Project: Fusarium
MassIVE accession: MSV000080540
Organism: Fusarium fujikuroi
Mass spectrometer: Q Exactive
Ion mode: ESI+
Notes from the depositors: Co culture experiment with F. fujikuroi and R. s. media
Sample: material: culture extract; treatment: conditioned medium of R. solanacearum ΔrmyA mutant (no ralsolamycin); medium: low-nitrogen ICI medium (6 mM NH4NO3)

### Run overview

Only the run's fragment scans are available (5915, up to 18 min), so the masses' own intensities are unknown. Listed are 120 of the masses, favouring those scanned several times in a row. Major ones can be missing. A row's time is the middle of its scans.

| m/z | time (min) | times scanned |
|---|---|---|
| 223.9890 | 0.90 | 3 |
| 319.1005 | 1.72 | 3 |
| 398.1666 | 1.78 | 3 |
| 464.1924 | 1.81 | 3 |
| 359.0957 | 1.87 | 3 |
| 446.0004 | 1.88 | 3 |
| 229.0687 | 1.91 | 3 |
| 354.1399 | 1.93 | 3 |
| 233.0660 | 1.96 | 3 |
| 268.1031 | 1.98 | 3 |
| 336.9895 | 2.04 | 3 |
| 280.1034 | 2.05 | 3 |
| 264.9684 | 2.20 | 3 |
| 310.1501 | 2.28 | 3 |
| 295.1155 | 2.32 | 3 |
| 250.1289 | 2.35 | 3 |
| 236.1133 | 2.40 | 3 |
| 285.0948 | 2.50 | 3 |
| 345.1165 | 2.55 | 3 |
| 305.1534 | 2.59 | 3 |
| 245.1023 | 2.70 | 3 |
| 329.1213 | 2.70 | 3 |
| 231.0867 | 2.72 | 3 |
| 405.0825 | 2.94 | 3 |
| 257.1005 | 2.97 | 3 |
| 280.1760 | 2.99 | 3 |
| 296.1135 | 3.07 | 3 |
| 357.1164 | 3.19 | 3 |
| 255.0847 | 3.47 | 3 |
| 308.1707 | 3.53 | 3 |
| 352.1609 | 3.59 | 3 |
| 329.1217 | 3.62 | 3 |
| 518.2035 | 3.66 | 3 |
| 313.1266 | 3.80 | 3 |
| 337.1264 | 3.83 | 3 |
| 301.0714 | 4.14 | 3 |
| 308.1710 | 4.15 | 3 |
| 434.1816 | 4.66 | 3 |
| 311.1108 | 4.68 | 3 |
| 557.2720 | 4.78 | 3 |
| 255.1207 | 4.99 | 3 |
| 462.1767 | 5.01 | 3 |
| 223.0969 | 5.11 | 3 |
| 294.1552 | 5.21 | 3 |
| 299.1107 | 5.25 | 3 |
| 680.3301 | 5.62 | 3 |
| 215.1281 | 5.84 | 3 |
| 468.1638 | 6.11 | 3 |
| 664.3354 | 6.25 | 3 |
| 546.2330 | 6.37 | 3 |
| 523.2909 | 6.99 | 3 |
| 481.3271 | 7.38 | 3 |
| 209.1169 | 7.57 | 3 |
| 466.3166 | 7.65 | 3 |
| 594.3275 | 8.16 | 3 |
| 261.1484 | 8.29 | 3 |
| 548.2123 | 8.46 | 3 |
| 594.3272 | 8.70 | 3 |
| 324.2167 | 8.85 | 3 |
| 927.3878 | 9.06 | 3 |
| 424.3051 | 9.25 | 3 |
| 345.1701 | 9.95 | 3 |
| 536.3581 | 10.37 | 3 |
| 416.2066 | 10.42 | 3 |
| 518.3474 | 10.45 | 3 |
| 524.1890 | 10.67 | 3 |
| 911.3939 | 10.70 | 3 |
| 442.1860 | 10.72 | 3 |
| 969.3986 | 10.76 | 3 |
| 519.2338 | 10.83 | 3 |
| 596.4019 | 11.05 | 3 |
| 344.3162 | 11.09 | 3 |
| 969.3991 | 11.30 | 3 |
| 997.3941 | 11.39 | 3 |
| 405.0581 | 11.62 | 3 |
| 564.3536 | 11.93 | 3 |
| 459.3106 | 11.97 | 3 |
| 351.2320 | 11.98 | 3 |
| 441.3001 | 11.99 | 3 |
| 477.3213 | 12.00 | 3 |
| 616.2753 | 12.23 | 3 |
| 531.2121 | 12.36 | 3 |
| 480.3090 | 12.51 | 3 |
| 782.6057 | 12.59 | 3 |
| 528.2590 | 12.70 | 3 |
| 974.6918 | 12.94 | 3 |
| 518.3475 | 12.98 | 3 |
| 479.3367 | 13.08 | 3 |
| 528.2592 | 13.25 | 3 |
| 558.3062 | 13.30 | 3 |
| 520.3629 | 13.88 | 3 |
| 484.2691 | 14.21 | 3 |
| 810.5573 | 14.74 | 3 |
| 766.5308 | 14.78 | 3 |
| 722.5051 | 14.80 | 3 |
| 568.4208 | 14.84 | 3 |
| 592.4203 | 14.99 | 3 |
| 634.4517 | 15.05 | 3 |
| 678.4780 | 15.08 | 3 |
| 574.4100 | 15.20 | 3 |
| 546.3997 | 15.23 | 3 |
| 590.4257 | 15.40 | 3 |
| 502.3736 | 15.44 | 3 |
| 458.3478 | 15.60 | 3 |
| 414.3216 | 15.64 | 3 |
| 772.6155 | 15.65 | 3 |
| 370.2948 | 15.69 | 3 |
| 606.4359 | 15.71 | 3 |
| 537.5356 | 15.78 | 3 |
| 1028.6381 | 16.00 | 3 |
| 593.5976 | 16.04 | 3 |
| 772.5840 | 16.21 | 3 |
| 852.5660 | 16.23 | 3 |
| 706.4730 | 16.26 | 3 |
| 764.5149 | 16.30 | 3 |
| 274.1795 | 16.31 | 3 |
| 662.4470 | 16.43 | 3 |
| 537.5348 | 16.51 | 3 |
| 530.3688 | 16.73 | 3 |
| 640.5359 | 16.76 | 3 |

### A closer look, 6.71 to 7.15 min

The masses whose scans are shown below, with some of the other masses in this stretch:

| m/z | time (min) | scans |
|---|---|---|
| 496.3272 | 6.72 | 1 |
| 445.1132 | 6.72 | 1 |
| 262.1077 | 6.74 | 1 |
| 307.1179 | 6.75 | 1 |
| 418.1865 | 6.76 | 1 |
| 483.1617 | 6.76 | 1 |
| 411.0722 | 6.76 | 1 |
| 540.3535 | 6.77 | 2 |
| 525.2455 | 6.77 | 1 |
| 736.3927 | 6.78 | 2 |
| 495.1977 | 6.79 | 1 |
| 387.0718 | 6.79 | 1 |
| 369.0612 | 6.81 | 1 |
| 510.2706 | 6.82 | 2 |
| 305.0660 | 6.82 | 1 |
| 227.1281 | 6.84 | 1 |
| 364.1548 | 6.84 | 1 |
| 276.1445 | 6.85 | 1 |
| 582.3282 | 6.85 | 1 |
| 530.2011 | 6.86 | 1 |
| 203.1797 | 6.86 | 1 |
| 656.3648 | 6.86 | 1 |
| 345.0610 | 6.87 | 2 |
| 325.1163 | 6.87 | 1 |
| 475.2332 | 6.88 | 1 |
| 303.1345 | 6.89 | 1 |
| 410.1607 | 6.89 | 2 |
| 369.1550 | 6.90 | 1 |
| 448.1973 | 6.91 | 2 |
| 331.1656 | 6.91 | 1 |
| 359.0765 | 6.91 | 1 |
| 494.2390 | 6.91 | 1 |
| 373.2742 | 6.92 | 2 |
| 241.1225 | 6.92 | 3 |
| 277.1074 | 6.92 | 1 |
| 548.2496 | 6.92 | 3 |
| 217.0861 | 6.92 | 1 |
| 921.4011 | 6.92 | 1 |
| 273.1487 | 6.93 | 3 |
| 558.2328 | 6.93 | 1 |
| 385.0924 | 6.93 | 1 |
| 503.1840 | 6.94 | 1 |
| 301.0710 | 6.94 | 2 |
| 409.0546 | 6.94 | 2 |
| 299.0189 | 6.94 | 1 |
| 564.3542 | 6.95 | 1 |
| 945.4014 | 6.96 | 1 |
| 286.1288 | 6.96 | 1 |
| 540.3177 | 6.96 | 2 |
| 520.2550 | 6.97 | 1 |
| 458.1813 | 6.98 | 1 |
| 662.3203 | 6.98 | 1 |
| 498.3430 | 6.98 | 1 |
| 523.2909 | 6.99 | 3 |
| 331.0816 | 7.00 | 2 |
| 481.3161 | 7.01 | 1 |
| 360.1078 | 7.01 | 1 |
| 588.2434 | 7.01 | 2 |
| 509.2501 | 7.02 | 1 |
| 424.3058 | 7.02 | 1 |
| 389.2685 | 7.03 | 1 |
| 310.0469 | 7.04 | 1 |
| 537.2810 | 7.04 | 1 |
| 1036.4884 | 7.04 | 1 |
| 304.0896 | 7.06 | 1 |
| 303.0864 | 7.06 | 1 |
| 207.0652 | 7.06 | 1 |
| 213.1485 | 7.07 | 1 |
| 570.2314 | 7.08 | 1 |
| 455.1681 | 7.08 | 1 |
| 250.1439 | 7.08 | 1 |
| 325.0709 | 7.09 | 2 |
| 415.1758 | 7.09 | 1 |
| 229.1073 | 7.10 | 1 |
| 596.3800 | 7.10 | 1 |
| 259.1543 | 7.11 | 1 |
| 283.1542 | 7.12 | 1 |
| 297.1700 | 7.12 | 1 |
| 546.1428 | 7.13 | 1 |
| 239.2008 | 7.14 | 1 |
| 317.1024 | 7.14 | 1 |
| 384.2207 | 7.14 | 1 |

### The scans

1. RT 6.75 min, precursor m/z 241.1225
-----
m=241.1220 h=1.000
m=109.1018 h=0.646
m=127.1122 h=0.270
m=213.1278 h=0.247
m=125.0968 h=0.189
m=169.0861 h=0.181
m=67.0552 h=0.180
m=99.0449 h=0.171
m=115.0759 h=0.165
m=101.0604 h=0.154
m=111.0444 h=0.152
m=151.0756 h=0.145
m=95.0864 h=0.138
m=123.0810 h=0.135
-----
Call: The ion is best explained as C16H17O2+.
Annotated peaks: 67.0552 = C5H7+; 95.0864 = C7H11+; 99.0449 = C5H7O2+; 101.0604 = C5H9O2+; 109.1018 = C8H13+; 111.0444 = C6H7O2+; 115.0759 = C6H11O2+; 123.0810 = C8H11O+; 125.0968 = C8H13O+; 151.0756 = C9H11O2+ loss of C7H6; 213.1278 = C15H17O+ loss of CO; 241.1220 = C16H17O2+ precursor

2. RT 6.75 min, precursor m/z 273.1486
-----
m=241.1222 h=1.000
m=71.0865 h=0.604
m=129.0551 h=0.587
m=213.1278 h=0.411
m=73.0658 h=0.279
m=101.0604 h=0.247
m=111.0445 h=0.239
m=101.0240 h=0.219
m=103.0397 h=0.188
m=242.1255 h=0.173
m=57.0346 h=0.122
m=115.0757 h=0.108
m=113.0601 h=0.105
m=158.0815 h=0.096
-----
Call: The ion is C17H21O3+.
Annotated peaks: 57.0346 = C3H5O+; 71.0865 = C5H11+; 73.0658 = C4H9O+; 101.0240 = C4H5O3+; 101.0604 = C5H9O2+; 103.0397 = C4H7O3+; 111.0445 = C6H7O2+; 113.0601 = C6H9O2+; 115.0757 = C6H11O2+; 129.0551 = C6H9O3+; 213.1278 = C15H17O+ loss of C2H4O2; 241.1222 = C16H17O2+ loss of CH4O

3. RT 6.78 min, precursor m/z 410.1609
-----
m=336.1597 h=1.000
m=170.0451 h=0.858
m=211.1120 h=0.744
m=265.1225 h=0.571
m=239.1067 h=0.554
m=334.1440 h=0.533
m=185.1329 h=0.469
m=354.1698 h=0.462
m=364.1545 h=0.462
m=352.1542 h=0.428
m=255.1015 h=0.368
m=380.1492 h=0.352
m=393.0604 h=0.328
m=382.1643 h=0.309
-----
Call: Likely calcium adduct ion: CaC17H28N3O6+.

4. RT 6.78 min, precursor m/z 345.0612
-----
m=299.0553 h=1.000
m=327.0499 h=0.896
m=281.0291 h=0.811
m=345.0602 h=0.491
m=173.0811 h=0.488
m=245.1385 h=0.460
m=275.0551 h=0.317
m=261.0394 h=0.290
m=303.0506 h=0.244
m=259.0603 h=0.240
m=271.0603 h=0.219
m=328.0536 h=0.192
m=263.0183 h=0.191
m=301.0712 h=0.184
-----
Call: Level 4: C17H13O8+.
Annotated peaks: 259.0603 = C14H11O5+ loss of C3H2O3; 261.0394 = C13H9O6+ loss of C4H4O2; 271.0603 = C15H11O5+ loss of C2H2O3; 275.0551 = C14H11O6+ loss of C3H2O2; 281.0291 = C12H9O8+ loss of C5H4; 299.0553 = C16H11O6+ loss of CH2O2; 301.0712 = C16H13O6+ loss of CO2; 303.0506 = C15H11O7+ loss of C2H2O; 327.0499 = C17H11O7+ loss of H2O; 345.0602 = C17H13O8+ precursor

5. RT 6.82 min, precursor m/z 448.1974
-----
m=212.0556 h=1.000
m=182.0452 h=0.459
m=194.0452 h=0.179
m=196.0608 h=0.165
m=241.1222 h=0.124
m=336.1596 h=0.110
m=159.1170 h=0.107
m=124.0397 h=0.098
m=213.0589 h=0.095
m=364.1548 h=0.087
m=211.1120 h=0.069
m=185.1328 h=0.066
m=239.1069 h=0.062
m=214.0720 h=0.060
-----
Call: Small ions: 159.1170 C12H15+, 124.0397 C6H6NO2+. Tentative formulas, best first: C23H30NO8+ 0.30.

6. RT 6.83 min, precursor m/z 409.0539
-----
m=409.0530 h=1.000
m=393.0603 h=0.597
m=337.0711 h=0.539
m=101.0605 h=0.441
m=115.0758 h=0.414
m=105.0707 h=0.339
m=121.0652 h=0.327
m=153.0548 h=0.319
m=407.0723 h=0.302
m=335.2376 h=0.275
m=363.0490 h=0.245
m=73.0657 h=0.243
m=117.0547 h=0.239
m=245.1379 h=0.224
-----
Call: Mass differences fit CH2O2 to 363.0490. Tentative formulas, best first: C13H17N2O11S+ 0.53; C16H14ClN4O7+ 0.13. The first would be C13H16N2O11S as [M+H]+. If C13H17N2O11S+: peaks explained: 337.0711 C11H17N2O8S+, 153.0548 C8H9O3+, 121.0652 C8H9O+, 117.0547 C5H9O3+, 115.0758 C6H11O2+, 105.0707 C8H9+, 101.0605 C5H9O2+, 73.0657 C4H9O+.

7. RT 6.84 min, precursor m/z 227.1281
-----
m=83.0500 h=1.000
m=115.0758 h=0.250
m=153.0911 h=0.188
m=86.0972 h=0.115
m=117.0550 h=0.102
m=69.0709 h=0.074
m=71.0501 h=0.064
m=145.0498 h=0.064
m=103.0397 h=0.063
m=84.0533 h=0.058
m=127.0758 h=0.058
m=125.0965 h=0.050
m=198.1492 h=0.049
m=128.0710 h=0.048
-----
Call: Small ions: 127.0758 C7H11O2+, 117.0550 C5H9O3+, 115.0758 C6H11O2+, 103.0397 C4H7O3+, 86.0972 C5H12N+, 83.0500 C5H7O+.

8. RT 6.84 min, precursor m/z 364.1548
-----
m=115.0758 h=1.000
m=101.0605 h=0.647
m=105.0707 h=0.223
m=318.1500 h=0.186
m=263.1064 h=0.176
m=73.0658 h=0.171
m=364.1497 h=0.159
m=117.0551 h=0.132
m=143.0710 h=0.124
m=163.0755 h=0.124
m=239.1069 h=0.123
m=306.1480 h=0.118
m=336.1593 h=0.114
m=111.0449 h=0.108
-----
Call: Tentative composition C22H22NO4+.
Annotated peaks: 73.0658 = C4H9O+; 101.0605 = C5H9O2+; 105.0707 = C8H9+; 111.0449 = C6H7O2+; 115.0758 = C6H11O2+; 117.0551 = C5H9O3+; 143.0710 = C7H11O3+; 163.0755 = C10H11O2+; 239.1069 = C16H15O2+; 318.1500 = C21H20NO2+ loss of CH2O2; 336.1593 = C21H22NO3+ loss of CO

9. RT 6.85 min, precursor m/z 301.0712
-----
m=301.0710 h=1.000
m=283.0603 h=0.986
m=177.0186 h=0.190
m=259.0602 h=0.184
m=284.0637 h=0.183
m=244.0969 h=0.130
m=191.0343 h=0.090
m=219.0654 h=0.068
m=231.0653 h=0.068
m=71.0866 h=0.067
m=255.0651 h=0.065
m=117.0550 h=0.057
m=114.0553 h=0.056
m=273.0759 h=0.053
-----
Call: The ion is C16H13O6+.
Annotated peaks: 177.0186 = C9H5O4+; 191.0343 = C10H7O4+; 219.0654 = C12H11O4+ loss of C4H2O2; 231.0653 = C13H11O4+ loss of C3H2O2; 255.0651 = C15H11O4+ loss of CH2O2; 259.0602 = C14H11O5+ loss of C2H2O; 273.0759 = C15H13O5+ loss of CO; 283.0603 = C16H11O5+ loss of H2O; 301.0710 = C16H13O6+ precursor

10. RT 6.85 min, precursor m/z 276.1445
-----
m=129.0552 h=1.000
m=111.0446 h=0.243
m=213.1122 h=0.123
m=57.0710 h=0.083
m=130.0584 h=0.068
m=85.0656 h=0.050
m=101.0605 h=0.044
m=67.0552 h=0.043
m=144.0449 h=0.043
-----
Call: Tentative formulas, best first: C12H22NO6+ 0.53. If C12H22NO6+: peaks explained: 213.1122 C11H17O4+, 144.0449 C9H6NO+, 129.0552 C6H9O3+, 111.0446 C6H7O2+, 101.0605 C5H9O2+, 85.0656 C5H9O+, 67.0552 C5H7+, 57.0710 C4H9+.

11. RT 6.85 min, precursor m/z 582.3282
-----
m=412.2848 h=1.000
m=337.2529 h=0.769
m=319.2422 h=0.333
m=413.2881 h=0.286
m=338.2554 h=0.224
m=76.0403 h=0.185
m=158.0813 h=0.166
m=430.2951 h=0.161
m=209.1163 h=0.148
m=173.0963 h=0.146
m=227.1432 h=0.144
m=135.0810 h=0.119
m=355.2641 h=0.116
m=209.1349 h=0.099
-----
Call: Small ions: 135.0810 C9H11O+, 76.0403 C2H6NO2+.

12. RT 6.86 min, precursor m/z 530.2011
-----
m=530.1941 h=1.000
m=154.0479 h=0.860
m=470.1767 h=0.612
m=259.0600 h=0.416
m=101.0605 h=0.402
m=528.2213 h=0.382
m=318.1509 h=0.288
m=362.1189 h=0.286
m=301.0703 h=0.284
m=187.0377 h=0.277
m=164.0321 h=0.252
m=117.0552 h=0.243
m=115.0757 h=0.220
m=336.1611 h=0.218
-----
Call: Small ions: 117.0552 C5H9O3+, 115.0757 C6H11O2+, 101.0605 C5H9O2+.

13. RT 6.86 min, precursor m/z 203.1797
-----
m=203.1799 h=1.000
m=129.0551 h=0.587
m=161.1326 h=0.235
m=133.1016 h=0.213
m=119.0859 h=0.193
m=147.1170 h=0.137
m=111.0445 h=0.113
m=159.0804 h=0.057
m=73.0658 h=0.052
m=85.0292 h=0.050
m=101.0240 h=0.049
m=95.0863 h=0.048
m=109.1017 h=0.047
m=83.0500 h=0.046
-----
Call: The ion is C15H23+.
Annotated peaks: 95.0863 = C7H11+; 109.1017 = C8H13+ loss of C7H10; 119.0859 = C9H11+ loss of C6H12; 133.1016 = C10H13+ loss of C5H10; 147.1170 = C11H15+ loss of C4H8; 161.1326 = C12H17+ loss of C3H6; 203.1799 = C15H23+ precursor
Structure candidates for C15H24O [M+H-H2O]+, most likely first: CC(C)C1=CC2=C(CCC2(C)O)C(C)CC1 (0.07); CC1=CC2=C(C(C)C)CCC(C)C2CC1O (0.04); something else (0.89)

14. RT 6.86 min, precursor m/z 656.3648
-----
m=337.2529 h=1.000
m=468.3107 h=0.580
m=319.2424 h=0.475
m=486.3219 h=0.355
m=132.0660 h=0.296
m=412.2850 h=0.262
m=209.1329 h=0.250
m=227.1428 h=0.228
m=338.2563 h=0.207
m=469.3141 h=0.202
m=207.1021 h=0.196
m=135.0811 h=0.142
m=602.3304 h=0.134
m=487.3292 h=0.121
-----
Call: Small ions: 135.0811 C9H11O+, 132.0660 C5H10NO3+.

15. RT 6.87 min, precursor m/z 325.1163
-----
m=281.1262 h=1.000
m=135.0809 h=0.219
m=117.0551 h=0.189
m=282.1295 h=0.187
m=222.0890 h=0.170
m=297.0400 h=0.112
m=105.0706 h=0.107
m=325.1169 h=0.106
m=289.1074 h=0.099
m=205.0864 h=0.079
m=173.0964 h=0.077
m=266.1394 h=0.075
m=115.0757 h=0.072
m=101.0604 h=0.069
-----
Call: Small ions: 135.0809 C9H11O+, 117.0551 C5H9O3+, 115.0757 C6H11O2+, 105.0706 C8H9+, 101.0604 C5H9O2+.

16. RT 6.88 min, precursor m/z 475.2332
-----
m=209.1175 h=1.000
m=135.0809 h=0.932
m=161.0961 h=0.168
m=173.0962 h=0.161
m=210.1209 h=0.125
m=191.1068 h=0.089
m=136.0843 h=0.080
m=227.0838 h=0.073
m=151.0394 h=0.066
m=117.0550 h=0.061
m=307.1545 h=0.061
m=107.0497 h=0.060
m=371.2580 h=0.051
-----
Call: Small ions: 135.0809 C9H11O+, 117.0550 C5H9O3+, 107.0497 C7H7O+.

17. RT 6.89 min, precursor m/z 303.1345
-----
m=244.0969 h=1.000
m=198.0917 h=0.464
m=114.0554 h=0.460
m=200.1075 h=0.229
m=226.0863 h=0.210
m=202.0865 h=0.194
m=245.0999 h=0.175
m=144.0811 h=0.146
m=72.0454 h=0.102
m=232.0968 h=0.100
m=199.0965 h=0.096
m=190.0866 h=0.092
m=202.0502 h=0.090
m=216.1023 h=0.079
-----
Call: Tentative composition C16H19N2O4+.
Annotated peaks: 72.0454 = C3H6NO+; 114.0554 = C5H8NO2+; 144.0811 = C10H10N+; 190.0866 = C11H12NO2+; 198.0917 = C13H12NO+; 200.1075 = C13H14NO+; 202.0502 = C11H8NO3+; 202.0865 = C12H12NO2+; 216.1023 = C13H14NO2+ loss of C3H5NO2; 226.0863 = C14H12NO2+ loss of C2H7NO2; 232.0968 = C13H14NO3+ loss of C3H5NO; 244.0969 = C14H14NO3+ loss of C2H5NO

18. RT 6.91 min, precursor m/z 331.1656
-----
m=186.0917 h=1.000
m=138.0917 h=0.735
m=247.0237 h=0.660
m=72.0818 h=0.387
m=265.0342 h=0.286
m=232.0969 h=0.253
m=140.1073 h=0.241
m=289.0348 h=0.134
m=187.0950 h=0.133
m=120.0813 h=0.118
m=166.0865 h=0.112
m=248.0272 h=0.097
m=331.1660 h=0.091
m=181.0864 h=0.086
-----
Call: The ion is C18H23N2O4+. Likely class: Carboxylic acids and derivatives.
Annotated peaks: 72.0818 = C4H10N+; 120.0813 = C8H10N+; 138.0917 = C8H12NO+; 140.1073 = C8H14NO+; 166.0865 = C9H12NO2+; 181.0864 = C10H13O3+; 186.0917 = C12H12NO+; 232.0969 = C13H14NO3+ loss of C5H9NO; 331.1660 = C18H23N2O4+ precursor

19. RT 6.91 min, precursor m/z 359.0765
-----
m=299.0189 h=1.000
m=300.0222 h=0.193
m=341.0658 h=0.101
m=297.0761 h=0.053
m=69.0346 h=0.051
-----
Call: Level 4: C18H15O8+.
Annotated peaks: 69.0346 = C4H5O+; 297.0761 = C17H13O5+ loss of CH2O3; 341.0658 = C18H13O7+ loss of H2O

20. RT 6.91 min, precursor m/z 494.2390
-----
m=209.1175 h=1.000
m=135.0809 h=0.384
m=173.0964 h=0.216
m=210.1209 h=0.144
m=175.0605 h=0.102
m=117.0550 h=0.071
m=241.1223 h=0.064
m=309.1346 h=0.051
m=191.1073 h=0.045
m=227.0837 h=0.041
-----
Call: Small ions: 135.0809 C9H11O+, 117.0550 C5H9O3+.

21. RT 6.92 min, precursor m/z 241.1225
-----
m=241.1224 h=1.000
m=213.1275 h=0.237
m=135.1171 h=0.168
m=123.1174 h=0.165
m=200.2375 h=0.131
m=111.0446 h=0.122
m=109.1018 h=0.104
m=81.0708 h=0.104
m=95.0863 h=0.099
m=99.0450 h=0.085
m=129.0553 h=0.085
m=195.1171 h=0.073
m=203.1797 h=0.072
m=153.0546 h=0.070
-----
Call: C16H17O2+; most likely C16H16O2 as [M+H]+. No structure assigned. This scan alone may not settle the call.
Annotated peaks: 81.0708 = C6H9+; 95.0863 = C7H11+; 99.0450 = C5H7O2+; 109.1018 = C8H13+; 111.0446 = C6H7O2+; 195.1171 = C15H15+ loss of CH2O2; 213.1275 = C15H17O+ loss of CO; 241.1224 = C16H17O2+ precursor

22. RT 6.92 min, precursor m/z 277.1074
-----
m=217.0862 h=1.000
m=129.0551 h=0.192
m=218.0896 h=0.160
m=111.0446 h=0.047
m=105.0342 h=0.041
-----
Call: Mass differences fit C2H4O2 to 217.0862. Tentative formulas, best first: C15H17O5+ 0.62. The first would be C15H16O5 as [M+H]+. If C15H17O5+: fragments: 217.0862 C13H13O3+, 129.0551 C6H9O3+, 111.0446 C6H7O2+, 105.0342 C7H5O+.

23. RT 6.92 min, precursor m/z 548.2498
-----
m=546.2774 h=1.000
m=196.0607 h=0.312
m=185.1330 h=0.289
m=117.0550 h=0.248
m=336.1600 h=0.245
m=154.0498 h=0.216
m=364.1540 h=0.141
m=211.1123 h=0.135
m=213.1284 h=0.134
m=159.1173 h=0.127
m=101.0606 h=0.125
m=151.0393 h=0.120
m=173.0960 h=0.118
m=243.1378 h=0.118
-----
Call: C28H38NO10+; most likely C28H37NO10 as [M+H]+. No structure assigned.
Annotated peaks: 101.0606 = C5H9O2+; 117.0550 = C5H9O3+; 151.0393 = C8H7O3+; 154.0498 = C7H8NO3+; 159.1173 = C12H15+; 173.0960 = C12H13O+; 185.1330 = C14H17+; 196.0607 = C9H10NO4+; 211.1123 = C15H15O+; 213.1284 = C15H17O+; 243.1378 = C16H19O2+; 336.1600 = C21H22NO3+; 364.1540 = C19H24O7+•

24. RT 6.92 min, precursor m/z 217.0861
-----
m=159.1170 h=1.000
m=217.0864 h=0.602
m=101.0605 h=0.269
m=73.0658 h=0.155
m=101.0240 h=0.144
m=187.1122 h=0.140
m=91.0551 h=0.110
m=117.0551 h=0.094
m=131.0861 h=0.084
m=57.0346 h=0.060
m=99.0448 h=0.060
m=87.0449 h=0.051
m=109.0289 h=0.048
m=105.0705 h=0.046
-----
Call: Tentative composition C13H13O3+. This spectrum alone may not be enough to confirm it.

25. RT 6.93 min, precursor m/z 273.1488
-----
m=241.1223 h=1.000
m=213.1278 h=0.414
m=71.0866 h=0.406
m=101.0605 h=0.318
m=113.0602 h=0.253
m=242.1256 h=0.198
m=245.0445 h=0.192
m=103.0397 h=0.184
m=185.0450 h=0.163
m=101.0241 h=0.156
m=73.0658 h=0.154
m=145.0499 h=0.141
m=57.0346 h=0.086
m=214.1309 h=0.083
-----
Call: The ion is C17H21O3+.
Annotated peaks: 57.0346 = C3H5O+; 71.0866 = C5H11+; 73.0658 = C4H9O+; 101.0241 = C4H5O3+; 101.0605 = C5H9O2+; 103.0397 = C4H7O3+; 113.0602 = C6H9O2+; 213.1278 = C15H17O+ loss of C2H4O2; 241.1223 = C16H17O2+ loss of CH4O

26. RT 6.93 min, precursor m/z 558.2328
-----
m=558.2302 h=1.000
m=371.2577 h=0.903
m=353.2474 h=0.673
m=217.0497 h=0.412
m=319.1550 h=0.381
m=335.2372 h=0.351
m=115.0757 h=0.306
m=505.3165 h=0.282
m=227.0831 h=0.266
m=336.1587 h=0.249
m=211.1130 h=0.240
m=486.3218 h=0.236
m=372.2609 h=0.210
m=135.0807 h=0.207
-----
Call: Small ions: 135.0807 C9H11O+, 115.0757 C6H11O2+.

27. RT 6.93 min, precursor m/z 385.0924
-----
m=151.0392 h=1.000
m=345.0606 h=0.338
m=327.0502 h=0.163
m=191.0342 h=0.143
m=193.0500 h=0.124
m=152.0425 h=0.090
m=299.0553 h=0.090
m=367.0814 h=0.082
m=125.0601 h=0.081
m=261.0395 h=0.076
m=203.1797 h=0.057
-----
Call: C20H17O8+; most likely C20H16O8 as [M+H]+. No structure assigned. Likely class: Benzene and substituted derivatives.
Annotated peaks: 125.0601 = C7H9O2+; 151.0392 = C8H7O3+; 191.0342 = C10H7O4+; 193.0500 = C10H9O4+; 261.0395 = C13H9O6+; 299.0553 = C16H11O6+ loss of C4H6O2; 327.0502 = C17H11O7+ loss of C3H6O; 345.0606 = C17H13O8+ loss of C3H4; 367.0814 = C20H15O7+ loss of H2O
Structure candidates for C20H16O8 [M+H]+, most likely first: SEK 15, Cc1cc(O)cc(O)c1C(=O)c1c(O)cc(O)cc1Cc1cc(O)cc(=O)o1 (0.18); something else (0.82)

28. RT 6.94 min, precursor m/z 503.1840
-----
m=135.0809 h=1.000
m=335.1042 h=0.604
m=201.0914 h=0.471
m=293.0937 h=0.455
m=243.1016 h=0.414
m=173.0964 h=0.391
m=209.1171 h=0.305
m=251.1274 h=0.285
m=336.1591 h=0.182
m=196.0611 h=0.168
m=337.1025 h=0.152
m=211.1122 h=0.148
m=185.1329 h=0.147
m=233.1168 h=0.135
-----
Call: Small ions: 135.0809 C9H11O+.

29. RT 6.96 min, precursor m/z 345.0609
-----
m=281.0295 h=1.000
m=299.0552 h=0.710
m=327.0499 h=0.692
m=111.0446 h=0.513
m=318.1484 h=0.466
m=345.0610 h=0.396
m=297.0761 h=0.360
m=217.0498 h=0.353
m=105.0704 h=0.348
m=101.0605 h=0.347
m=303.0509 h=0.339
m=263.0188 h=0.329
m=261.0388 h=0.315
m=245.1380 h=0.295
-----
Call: Formula only (level 4): ion C17H13O8+; adduct uncertain.
Annotated peaks: 111.0446 = C6H7O2+; 217.0498 = C12H9O4+; 263.0188 = C12H7O7+ loss of C5H6O; 281.0295 = C12H9O8+ loss of C5H4; 299.0552 = C16H11O6+ loss of CH2O2; 303.0509 = C15H11O7+ loss of C2H2O; 327.0499 = C17H11O7+ loss of H2O; 345.0610 = C17H13O8+ precursor

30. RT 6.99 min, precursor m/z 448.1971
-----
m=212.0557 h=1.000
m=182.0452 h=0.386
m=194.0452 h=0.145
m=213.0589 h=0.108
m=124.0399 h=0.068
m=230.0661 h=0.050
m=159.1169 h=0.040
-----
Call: Tentative formulas, best first: C23H30NO8+ 0.56. If C23H30NO8+: assigned product ions: 230.0661 C9H12NO6+, 212.0557 C9H10NO5+, 194.0452 C9H8NO4+, 182.0452 C8H8NO4+, 159.1169 C12H15+.

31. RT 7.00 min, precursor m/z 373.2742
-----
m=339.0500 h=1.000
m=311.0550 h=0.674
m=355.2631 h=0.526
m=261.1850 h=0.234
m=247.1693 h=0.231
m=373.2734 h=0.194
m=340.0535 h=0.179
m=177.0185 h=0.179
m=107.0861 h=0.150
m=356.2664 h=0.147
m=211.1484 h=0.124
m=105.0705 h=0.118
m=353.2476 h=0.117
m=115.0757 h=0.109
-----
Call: Tentative composition C24H37O3+. Some main peaks are unassigned, so the spectrum may be mixed.

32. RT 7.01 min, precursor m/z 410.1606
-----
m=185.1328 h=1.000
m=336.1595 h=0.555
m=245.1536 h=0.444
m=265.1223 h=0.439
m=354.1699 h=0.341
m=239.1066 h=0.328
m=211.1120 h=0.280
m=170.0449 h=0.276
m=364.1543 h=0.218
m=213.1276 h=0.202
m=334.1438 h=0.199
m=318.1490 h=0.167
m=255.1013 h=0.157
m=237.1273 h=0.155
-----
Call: Likely calcium adduct ion: CaC17H28N3O6+.

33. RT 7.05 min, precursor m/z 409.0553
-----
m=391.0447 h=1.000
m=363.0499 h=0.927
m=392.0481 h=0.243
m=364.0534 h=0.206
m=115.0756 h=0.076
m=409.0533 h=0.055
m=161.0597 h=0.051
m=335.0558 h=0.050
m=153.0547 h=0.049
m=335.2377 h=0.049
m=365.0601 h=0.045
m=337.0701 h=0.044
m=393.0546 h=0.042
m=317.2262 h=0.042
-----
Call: Tentative composition C21H13O9+.
Annotated peaks: 335.0558 = C19H11O6+ loss of C2H2O3; 363.0499 = C20H11O7+ loss of CH2O2; 391.0447 = C21H11O8+ loss of H2O; 409.0533 = C21H13O9+ precursor

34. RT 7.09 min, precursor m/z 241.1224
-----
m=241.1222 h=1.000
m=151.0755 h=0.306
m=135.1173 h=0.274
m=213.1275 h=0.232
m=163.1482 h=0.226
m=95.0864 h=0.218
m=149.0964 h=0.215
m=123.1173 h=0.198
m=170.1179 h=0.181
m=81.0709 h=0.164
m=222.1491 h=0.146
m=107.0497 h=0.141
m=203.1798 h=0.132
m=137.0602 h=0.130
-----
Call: C16H17O2+; most likely C16H16O2 as [M+H]+. No structure assigned.
Annotated peaks: 81.0709 = C6H9+; 95.0864 = C7H11+; 107.0497 = C7H7O+; 137.0602 = C8H9O2+; 149.0964 = C10H13O+ loss of C6H4O; 151.0755 = C9H11O2+ loss of C7H6; 213.1275 = C15H17O+ loss of CO; 241.1222 = C16H17O2+ precursor

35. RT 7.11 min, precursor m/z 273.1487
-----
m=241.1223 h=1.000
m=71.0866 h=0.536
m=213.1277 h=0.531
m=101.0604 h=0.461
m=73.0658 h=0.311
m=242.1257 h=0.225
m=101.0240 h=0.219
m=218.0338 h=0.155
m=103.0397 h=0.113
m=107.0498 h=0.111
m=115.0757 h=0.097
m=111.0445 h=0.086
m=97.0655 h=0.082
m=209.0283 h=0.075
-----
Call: The ion is C17H21O3+.
Annotated peaks: 71.0866 = C5H11+; 73.0658 = C4H9O+; 97.0655 = C6H9O+; 101.0240 = C4H5O3+; 101.0604 = C5H9O2+; 103.0397 = C4H7O3+; 107.0498 = C7H7O+; 111.0445 = C6H7O2+; 115.0757 = C6H11O2+; 213.1277 = C15H17O+ loss of C2H4O2; 241.1223 = C16H17O2+ loss of CH4O

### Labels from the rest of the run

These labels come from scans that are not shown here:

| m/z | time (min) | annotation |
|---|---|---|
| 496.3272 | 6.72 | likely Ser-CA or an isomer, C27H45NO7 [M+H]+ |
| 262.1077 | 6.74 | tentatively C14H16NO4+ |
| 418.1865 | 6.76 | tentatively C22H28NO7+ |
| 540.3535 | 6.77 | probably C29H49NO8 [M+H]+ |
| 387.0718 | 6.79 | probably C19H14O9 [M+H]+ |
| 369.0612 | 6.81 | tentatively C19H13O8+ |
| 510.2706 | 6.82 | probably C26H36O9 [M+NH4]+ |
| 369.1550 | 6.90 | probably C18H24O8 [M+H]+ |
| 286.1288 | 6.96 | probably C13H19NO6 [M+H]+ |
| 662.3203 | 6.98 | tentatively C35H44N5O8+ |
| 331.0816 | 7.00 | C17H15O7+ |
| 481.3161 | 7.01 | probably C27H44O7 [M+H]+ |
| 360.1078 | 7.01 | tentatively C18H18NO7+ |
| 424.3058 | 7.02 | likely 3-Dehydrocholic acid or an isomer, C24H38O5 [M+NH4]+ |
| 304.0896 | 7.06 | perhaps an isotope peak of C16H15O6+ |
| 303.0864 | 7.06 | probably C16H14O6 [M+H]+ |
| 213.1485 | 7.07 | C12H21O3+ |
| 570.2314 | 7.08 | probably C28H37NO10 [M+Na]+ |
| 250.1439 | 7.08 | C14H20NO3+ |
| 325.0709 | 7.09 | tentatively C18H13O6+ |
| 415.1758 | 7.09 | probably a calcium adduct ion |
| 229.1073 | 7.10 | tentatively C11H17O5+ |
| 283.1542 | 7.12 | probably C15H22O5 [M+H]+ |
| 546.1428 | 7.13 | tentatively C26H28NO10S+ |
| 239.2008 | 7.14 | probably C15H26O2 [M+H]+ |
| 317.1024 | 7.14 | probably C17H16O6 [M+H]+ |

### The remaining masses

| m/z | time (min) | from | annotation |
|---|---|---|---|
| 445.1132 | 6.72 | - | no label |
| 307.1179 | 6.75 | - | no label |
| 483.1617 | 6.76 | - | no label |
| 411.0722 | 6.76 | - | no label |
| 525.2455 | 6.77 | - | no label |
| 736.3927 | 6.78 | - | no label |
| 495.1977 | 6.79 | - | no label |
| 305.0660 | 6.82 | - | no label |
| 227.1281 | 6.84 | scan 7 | no label |
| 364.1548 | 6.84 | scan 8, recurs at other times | tentatively C22H22NO4+ (perhaps background, or a peak's tail) |
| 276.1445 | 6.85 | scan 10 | no label |
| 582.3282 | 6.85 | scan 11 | no label |
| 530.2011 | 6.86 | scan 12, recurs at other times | no label (perhaps background, or a peak's tail) |
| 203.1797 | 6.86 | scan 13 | C15H23+ |
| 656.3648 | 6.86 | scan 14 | no label |
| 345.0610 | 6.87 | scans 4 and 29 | C17H13O8+ |
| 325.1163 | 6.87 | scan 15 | no label |
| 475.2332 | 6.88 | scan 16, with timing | probably [M+H-H2O]+ of the molecule that gives 510.2706 (C26H36O9) |
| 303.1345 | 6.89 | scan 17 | tentatively C16H19N2O4+ |
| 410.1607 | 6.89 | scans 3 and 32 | probably a calcium adduct ion |
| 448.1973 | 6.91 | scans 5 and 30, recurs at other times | no label (perhaps background, or a peak's tail) |
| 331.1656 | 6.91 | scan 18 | C18H23N2O4+ |
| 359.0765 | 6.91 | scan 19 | C18H15O8+ |
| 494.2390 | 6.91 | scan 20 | no label |
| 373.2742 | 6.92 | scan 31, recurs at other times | tentatively C24H37O3+ (the spectrum may be mixed) (perhaps background, or a peak's tail) |
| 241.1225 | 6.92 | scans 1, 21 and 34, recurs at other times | probably C16H16O2 [M+H]+ (perhaps background, or a peak's tail) |
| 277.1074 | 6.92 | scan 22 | no label |
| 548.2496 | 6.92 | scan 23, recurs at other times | probably C28H37NO10 [M+H]+ (perhaps background, or a peak's tail) |
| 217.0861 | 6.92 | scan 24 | tentatively C13H13O3+ |
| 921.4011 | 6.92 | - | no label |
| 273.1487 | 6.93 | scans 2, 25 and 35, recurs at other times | C17H21O3+ (perhaps background, or a peak's tail) |
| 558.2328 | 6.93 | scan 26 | no label |
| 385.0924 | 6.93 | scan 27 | probably C20H16O8 [M+H]+ |
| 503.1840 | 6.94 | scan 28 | no label |
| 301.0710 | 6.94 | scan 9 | C16H13O6+ |
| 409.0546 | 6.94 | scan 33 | tentatively C21H13O9+ |
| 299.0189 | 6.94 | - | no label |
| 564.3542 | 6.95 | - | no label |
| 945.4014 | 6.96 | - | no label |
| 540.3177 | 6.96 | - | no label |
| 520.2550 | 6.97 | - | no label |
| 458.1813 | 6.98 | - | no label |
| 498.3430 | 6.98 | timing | probably [M+NH4]+ of the molecule that gives 481.3161 (C27H44O7) |
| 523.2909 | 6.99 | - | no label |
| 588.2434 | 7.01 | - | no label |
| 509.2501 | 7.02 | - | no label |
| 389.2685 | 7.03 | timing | probably [M+H-H2O]+ of the molecule that gives 424.3058 (likely 3-Dehydrocholic acid or an isomer) |
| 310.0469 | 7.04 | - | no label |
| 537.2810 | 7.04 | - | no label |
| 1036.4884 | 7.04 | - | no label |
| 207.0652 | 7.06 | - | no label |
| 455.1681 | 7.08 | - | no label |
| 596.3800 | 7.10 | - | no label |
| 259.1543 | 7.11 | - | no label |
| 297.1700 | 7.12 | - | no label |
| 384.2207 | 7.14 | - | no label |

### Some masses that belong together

- At 6.82 min, 2 masses probably come from one molecule, C26H36O9: 510.2706 [M+NH4]+ and 475.2332 [M+H-H2O]+.
- At 7.01 min, 2 masses probably come from one molecule, C27H44O7: 481.3161 [M+H]+ and 498.3430 [M+NH4]+.
- At 7.02 min, 2 masses probably come from one molecule, likely 3-Dehydrocholic acid or an isomer (C24H38O5): 424.3058 [M+NH4]+ and 389.2685 [M+H-H2O]+.